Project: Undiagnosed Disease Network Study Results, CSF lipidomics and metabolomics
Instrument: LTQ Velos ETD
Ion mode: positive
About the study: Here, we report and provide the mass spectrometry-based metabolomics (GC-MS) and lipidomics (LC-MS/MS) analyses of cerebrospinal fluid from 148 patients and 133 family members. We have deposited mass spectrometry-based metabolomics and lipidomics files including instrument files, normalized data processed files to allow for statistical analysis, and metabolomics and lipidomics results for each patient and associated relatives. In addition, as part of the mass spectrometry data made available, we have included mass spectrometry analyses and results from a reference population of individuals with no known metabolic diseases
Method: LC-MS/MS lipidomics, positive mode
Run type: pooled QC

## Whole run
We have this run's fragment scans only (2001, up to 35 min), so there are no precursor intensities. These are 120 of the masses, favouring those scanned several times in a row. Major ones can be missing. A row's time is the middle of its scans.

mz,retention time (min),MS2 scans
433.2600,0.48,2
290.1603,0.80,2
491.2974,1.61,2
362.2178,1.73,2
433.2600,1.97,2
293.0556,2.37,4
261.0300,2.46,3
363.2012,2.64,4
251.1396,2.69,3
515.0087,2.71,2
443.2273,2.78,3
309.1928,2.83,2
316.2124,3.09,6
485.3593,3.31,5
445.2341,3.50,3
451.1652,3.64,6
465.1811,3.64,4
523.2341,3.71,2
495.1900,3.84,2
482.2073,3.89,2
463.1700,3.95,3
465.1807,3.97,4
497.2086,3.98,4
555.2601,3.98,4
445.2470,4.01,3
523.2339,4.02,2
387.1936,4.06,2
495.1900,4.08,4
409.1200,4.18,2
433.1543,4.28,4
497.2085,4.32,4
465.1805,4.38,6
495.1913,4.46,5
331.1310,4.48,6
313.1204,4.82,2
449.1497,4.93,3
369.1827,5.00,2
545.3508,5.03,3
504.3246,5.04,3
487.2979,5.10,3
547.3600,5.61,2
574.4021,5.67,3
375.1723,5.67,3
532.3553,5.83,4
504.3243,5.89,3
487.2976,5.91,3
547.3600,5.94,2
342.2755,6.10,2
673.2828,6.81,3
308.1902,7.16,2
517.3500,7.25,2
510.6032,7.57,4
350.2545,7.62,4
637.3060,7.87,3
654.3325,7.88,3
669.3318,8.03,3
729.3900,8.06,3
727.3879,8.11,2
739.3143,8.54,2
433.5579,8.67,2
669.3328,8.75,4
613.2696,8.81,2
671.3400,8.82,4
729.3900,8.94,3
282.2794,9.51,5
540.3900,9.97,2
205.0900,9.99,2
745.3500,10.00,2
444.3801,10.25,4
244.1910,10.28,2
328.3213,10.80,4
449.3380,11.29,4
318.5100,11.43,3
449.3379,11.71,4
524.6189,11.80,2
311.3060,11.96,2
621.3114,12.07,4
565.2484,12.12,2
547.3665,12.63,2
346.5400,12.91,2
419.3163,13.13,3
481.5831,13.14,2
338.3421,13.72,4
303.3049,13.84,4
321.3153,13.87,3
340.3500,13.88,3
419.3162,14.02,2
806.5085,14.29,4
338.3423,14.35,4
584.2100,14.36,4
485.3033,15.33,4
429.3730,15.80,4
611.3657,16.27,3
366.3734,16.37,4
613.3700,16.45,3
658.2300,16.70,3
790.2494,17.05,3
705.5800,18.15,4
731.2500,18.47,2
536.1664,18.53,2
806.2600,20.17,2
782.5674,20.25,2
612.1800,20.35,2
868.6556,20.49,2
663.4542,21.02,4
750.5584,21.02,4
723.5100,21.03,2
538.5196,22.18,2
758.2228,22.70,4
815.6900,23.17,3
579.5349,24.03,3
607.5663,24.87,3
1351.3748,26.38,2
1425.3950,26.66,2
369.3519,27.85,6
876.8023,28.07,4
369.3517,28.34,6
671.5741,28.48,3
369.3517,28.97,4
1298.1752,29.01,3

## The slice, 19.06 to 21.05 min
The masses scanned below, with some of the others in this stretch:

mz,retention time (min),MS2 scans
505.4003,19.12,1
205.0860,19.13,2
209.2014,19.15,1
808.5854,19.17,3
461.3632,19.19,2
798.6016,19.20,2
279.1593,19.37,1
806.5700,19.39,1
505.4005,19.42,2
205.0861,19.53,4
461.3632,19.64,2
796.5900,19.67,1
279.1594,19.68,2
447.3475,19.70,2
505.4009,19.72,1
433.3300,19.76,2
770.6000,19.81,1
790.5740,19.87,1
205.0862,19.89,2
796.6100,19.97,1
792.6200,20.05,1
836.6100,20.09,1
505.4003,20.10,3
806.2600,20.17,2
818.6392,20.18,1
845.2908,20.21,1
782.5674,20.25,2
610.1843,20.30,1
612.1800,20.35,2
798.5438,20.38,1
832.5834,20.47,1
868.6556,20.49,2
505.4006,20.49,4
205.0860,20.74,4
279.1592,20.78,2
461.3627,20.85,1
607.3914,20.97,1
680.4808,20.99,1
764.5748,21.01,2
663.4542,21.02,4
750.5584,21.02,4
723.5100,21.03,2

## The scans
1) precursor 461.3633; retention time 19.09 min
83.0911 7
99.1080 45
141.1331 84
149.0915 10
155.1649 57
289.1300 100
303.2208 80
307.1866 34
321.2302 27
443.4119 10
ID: Tentative composition C29H49O4+. A better scan would help confirm this. Some main peaks are unassigned, so the spectrum may be mixed.

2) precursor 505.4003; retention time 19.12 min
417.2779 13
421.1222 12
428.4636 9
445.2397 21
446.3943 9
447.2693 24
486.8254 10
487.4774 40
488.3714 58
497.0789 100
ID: Tentative composition C30H53N2O4+. A better scan would help confirm this.

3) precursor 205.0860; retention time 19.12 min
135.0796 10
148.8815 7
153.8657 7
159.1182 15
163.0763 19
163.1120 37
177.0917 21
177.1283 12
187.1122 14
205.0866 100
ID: Tentative composition C12H13O3+. A better scan would help confirm this.

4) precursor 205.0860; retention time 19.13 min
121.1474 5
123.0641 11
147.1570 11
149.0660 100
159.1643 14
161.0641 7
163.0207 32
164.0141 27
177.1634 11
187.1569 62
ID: Tentative composition C12H13O3+. A better scan would help confirm this. Some main peaks are unassigned, so the spectrum may be mixed.

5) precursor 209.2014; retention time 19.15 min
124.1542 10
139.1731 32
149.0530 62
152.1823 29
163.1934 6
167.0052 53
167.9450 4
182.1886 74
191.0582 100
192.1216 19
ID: Ion formula C13H25N2+; adduct and structure open. A better scan would help confirm this.

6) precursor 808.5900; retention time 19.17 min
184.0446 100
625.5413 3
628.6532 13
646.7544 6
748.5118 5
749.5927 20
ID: Tentative composition C46H83NO8P+. A better scan would help confirm this.

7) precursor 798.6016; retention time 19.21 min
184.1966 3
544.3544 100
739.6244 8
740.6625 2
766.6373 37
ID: Ion formula C45H85NO8P+; adduct and structure open. Likely class: Glycerophospholipids. A better scan would help confirm this.
Peaks: 544.3544 C29H53O7P+•

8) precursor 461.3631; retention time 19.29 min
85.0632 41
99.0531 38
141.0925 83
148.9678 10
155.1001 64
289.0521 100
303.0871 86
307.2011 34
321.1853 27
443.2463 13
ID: Tentative composition C29H49O4+. A better scan would help confirm this. Some main peaks are unassigned, so the spectrum may be mixed.

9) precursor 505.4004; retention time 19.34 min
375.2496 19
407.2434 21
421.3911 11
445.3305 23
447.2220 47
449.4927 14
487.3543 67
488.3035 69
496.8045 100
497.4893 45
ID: Tentative composition C30H53N2O4+. A better scan would help confirm this.

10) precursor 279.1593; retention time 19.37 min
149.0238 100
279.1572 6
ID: Ion C16H23O4+, likely [M+H]+ of C16H22O4; structure open. Likely class: Benzene and substituted derivatives.
Possible structures for C16H22O4 [M+H]+ (probability): Octyl hydrogen phthalate, CCCCCCCCOC(=O)c1ccccc1C(=O)O: 0.32 | Dibutyl phthalate, CCCCOC(=O)c1ccccc1C(=O)OCCCC: 0.07 | Diisobutyl phthalate, CC(C)COC(=O)c1ccccc1C(=O)OCC(C)C: 0.06 | other: 0.55
Peaks: 149.0238 C8H5O3+ | 279.1572 C16H23O4+ (precursor)

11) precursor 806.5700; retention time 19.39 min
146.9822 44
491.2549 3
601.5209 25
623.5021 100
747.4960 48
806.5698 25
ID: Tentative composition C44H82NNaO8P+. A better scan would help confirm this.
Peaks: 146.9822 C2H5NaO4P+ | 601.5209 C39H69O4+ | 747.4960 C41H73NaO8P+ (loss of C3H9N) | 806.5698 C44H82NNaO8P+ (precursor)

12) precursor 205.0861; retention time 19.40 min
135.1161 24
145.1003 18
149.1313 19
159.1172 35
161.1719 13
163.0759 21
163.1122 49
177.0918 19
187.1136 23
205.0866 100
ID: Tentative composition C12H13O3+. A better scan would help confirm this.

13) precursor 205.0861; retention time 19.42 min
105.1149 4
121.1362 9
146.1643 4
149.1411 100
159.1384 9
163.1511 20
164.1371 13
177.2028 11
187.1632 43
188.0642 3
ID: Tentative composition C12H13O3+. A better scan would help confirm this. Some main peaks are unassigned, so the spectrum may be mixed.

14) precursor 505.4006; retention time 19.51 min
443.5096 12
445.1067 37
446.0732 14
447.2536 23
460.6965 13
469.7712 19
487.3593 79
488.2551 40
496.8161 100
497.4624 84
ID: Tentative composition C30H53N2O4+. A better scan would help confirm this. Some main peaks are unassigned, so the spectrum may be mixed.

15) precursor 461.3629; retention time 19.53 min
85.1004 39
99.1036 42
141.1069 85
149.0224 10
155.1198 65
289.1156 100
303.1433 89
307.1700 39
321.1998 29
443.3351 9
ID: Tentative composition C29H49O4+. A better scan would help confirm this. Some main peaks are unassigned, so the spectrum may be mixed.

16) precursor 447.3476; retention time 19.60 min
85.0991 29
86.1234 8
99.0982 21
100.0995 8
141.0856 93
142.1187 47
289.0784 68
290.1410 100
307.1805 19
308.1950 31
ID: Tentative composition C28H47O4+. A better scan would help confirm this. Some main peaks are unassigned, so the spectrum may be mixed.

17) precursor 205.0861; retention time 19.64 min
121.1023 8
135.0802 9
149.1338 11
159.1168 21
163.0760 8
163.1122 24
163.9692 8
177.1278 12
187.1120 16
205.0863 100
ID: Tentative composition C12H13O3+. A better scan would help confirm this.

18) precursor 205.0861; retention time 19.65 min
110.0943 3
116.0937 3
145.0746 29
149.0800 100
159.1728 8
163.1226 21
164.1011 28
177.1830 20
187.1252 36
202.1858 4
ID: Tentative composition C12H13O3+. A better scan would help confirm this. Some main peaks are unassigned, so the spectrum may be mixed.

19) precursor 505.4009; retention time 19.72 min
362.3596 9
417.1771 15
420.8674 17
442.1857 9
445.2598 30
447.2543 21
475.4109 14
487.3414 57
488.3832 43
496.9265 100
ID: Tentative composition C30H53N2O4+. A better scan would help confirm this. Some main peaks are unassigned, so the spectrum may be mixed.

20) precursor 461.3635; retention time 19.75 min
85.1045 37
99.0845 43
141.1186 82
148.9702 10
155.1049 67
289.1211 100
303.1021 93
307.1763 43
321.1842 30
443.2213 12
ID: Ion formula C29H49O4+; adduct and structure open. A better scan would help confirm this. Some main peaks are unassigned, so the spectrum may be mixed.

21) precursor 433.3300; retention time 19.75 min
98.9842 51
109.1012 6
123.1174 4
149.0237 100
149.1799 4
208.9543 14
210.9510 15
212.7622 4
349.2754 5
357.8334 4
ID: Tentative composition C27H45O4+.
Possible structures for C27H44O4 [M+H]+ (probability): 2-O-decyl 1-O-nonyl benzene-1,2-dicarboxylate, CCCCCCCCCCOC(=O)c1ccccc1C(=O)OCCCCCCCCC: 0.16 | other: 0.84
Peaks: 109.1012 C8H13+ | 149.0237 C8H5O3+ | 349.2754 C22H37O3+ (loss of C5H8O)

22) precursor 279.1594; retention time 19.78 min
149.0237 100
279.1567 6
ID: Ion C16H23O4+, likely [M+H]+ of C16H22O4; structure open. Likely class: Benzene and substituted derivatives.
Possible structures for C16H22O4 [M+H]+ (probability): Dibutyl phthalate, CCCCOC(=O)c1ccccc1C(=O)OCCCC: 0.34 | Octyl hydrogen phthalate, CCCCCCCCOC(=O)c1ccccc1C(=O)O: 0.07 | Diisobutyl phthalate, CC(C)COC(=O)c1ccccc1C(=O)OCC(C)C: 0.06 | other: 0.53
Peaks: 149.0237 C8H5O3+ | 279.1567 C16H23O4+ (precursor)

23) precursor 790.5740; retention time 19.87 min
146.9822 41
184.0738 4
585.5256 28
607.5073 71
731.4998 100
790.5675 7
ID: Ion C44H82NNaO7P+, likely [M+Na]+ of C44H82NO7P; structure open.
Peaks: 146.9822 C2H5NaO4P+ | 585.5256 C39H69O3+ | 731.4998 C41H73NaO7P+ (loss of C3H9N) | 790.5675 C44H82NNaO7P+ (precursor)

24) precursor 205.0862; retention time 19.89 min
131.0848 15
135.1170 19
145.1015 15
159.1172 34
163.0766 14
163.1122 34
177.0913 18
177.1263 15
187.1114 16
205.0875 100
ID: Tentative composition C12H13O3+. A better scan would help confirm this.

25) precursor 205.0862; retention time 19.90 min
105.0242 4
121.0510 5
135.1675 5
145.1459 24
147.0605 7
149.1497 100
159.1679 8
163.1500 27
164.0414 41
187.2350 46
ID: Tentative composition C12H13O3+. A better scan would help confirm this. Some main peaks are unassigned, so the spectrum may be mixed.

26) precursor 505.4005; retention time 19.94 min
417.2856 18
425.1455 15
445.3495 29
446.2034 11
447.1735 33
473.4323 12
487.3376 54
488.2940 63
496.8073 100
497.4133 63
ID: Tentative composition C30H53N2O4+. A better scan would help confirm this. Some main peaks are unassigned, so the spectrum may be mixed.

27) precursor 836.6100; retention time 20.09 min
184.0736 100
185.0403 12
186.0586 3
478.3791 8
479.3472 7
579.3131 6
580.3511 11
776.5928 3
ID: Tentative composition C48H85NO8P+. What was isolated is the M+2 isotope of that ion.

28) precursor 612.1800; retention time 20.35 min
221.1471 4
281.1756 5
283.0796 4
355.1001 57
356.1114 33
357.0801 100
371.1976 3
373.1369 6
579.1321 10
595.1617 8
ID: Likely siloxane background ion. A better scan would help confirm this.

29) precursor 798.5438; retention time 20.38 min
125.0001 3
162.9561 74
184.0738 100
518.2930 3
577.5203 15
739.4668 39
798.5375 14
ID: Ion C42H82KNO8P+, likely [M+K]+ of C42H82NO8P; structure open. Likely class: Glycerophospholipids.
Peaks: 162.9561 C2H5KO4P+ | 577.5203 C37H69O4+ | 739.4668 C39H73KO8P+ (loss of C3H9N) | 798.5375 C42H82KNO8P+ (precursor)

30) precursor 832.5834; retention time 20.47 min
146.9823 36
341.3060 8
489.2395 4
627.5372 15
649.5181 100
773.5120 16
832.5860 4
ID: A weak lead: PC 38:4, C46H84NO8P, [M+Na]+.
Peaks: 146.9823 C2H5NaO4P+ | 341.3060 C21H41O3+ | 489.2395 C25H39NaO6P+ | 627.5372 C41H71O4+ | 773.5120 C43H75NaO8P+ (loss of C3H9N) | 832.5860 C46H84NNaO8P+ (precursor)

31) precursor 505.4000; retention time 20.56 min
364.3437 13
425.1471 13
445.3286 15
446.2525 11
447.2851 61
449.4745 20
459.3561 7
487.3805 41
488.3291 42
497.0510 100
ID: Tentative composition C30H53N2O4+. A better scan would help confirm this. Some main peaks are unassigned, so the spectrum may be mixed.

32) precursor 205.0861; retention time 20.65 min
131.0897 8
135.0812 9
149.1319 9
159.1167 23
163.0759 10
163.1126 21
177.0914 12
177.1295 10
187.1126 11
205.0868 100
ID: Tentative composition C12H13O3+. A better scan would help confirm this.

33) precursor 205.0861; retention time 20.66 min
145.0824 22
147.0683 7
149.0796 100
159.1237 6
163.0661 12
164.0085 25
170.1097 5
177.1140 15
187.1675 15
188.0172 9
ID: Ion formula C12H13O3+; adduct and structure open. A better scan would help confirm this. Some main peaks are unassigned, so the spectrum may be mixed.

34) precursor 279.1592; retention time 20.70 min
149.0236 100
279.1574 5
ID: [M+H]+ of C16H22O4; a weak lead is Dibutyl phthalate, CCCCOC(=O)c1ccccc1C(=O)OCCCC or something close to it.
Peaks: 149.0236 C8H5O3+ | 279.1574 C16H23O4+ (precursor)

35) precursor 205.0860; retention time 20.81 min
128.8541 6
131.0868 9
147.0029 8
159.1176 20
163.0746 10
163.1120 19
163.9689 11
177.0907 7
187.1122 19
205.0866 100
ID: Tentative composition C12H13O3+. A better scan would help confirm this.

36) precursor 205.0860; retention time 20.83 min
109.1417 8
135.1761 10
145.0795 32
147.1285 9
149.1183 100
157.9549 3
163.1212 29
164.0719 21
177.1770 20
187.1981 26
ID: Ion formula C12H13O3+; adduct and structure open. A better scan would help confirm this. Some main peaks are unassigned, so the spectrum may be mixed.

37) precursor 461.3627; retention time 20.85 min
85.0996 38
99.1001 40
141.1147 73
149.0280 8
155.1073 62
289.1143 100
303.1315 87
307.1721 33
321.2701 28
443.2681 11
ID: Ion formula C29H49O4+; adduct and structure open. A better scan would help confirm this. Some main peaks are unassigned, so the spectrum may be mixed.

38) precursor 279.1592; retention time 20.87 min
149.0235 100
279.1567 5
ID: Ion C16H23O4+, likely [M+H]+ of C16H22O4; structure open. Likely class: Benzene and substituted derivatives.
Peaks: 149.0235 C8H5O3+ | 279.1567 C16H23O4+ (precursor)

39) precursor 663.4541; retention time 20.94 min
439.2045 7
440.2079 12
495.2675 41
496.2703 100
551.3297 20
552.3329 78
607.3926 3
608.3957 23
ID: Likely Tris(2,4-di-tert-butylphenyl)phosphate, CC(C)(C)c1ccc(OP(=O)(Oc2ccc(C(C)(C)C)cc2C(C)(C)C)Oc2ccc(C(C)(C)C)cc2C(C)(C)C)c(C(C)(C)C)c1 (C42H63O4P, [M+H]+).

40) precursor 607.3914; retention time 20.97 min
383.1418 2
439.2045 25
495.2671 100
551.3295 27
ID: Ion C38H56O4P+, likely [M+H]+ of C38H55O4P; structure open. Likely class: Organic phosphoric acids and derivatives.
Possible structures for C38H55O4P [M+H]+ (probability): CC(C)(C)c1ccc(OP(=O)(Oc2ccc(C(C)(C)C)cc2C(C)(C)C)Oc2ccc(C(C)(C)C)cc2C(C)(C)C)cc1 (in silico): 0.16 | (2-tert-butylphenyl) bis(2,4-ditert-butylphenyl) phosphate, CC(C)(C)c1ccc(OP(=O)(Oc2ccccc2C(C)(C)C)Oc2ccc(C(C)(C)C)cc2C(C)(C)C)c(C(C)(C)C)c1: 0.04 | other: 0.80
Peaks: 439.2045 C26H32O4P+ | 495.2671 C30H40O4P+ | 551.3295 C34H48O4P+ (loss of C4H8)

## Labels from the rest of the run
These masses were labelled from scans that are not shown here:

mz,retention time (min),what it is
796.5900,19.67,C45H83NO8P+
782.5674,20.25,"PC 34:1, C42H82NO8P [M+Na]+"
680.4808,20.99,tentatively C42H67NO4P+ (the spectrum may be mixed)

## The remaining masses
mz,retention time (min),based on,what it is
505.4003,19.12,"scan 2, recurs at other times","tentatively C30H53N2O4+ (perhaps background, or a peak's tail)"
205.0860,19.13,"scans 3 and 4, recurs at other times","tentatively C12H13O3+ (perhaps background, or a peak's tail)"
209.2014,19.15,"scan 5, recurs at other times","probably C13H25N2+ (perhaps background, or a peak's tail)"
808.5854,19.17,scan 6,tentatively C46H83NO8P+
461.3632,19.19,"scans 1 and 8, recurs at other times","tentatively C29H49O4+ (the spectrum may be mixed) (perhaps background, or a peak's tail)"
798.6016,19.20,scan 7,probably C45H85NO8P+
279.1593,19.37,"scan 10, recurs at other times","probably C16H22O4 [M+H]+ (perhaps background, or a peak's tail)"
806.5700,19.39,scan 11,tentatively C44H82NNaO8P+
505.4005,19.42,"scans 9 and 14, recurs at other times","tentatively C30H53N2O4+ (perhaps background, or a peak's tail)"
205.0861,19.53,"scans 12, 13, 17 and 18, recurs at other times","tentatively C12H13O3+ (perhaps background, or a peak's tail)"
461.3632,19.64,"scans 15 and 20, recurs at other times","tentatively C29H49O4+ (the spectrum may be mixed) (perhaps background, or a peak's tail)"
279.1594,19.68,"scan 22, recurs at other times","probably C16H22O4 [M+H]+ (perhaps background, or a peak's tail)"
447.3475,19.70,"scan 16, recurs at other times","tentatively C28H47O4+ (the spectrum may be mixed) (perhaps background, or a peak's tail)"
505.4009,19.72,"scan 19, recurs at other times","tentatively C30H53N2O4+ (the spectrum may be mixed) (perhaps background, or a peak's tail)"
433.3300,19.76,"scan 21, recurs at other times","tentatively C27H45O4+ (perhaps background, or a peak's tail)"
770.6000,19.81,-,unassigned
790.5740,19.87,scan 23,probably C44H82NO7P [M+Na]+
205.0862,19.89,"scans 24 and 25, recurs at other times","tentatively C12H13O3+ (perhaps background, or a peak's tail)"
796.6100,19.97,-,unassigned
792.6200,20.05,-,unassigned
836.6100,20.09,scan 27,perhaps an isotope peak of C48H85NO8P+
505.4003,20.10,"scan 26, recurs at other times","tentatively C30H53N2O4+ (the spectrum may be mixed) (perhaps background, or a peak's tail)"
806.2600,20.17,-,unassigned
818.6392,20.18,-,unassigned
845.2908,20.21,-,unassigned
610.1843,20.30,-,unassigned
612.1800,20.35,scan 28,probably a siloxane background ion
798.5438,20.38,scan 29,probably C42H82NO8P [M+K]+
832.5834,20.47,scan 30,"tentatively PC 38:4, C46H84NO8P [M+Na]+"
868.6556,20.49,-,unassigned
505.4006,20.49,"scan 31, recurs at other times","tentatively C30H53N2O4+ (the spectrum may be mixed) (perhaps background, or a peak's tail)"
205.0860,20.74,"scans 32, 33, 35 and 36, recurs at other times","tentatively C12H13O3+ (perhaps background, or a peak's tail)"
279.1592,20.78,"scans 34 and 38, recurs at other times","tentatively Dibutyl phthalate or an isomer, C16H22O4 [M+H]+, usually a lab contaminant (perhaps background, or a peak's tail)"
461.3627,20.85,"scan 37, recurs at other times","probably C29H49O4+ (the spectrum may be mixed) (perhaps background, or a peak's tail)"
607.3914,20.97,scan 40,probably C38H55O4P [M+H]+
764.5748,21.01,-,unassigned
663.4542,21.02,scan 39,"likely Tris(2,4-di-tert-butylphenyl)phosphate, C42H63O4P [M+H]+, usually a lab contaminant"
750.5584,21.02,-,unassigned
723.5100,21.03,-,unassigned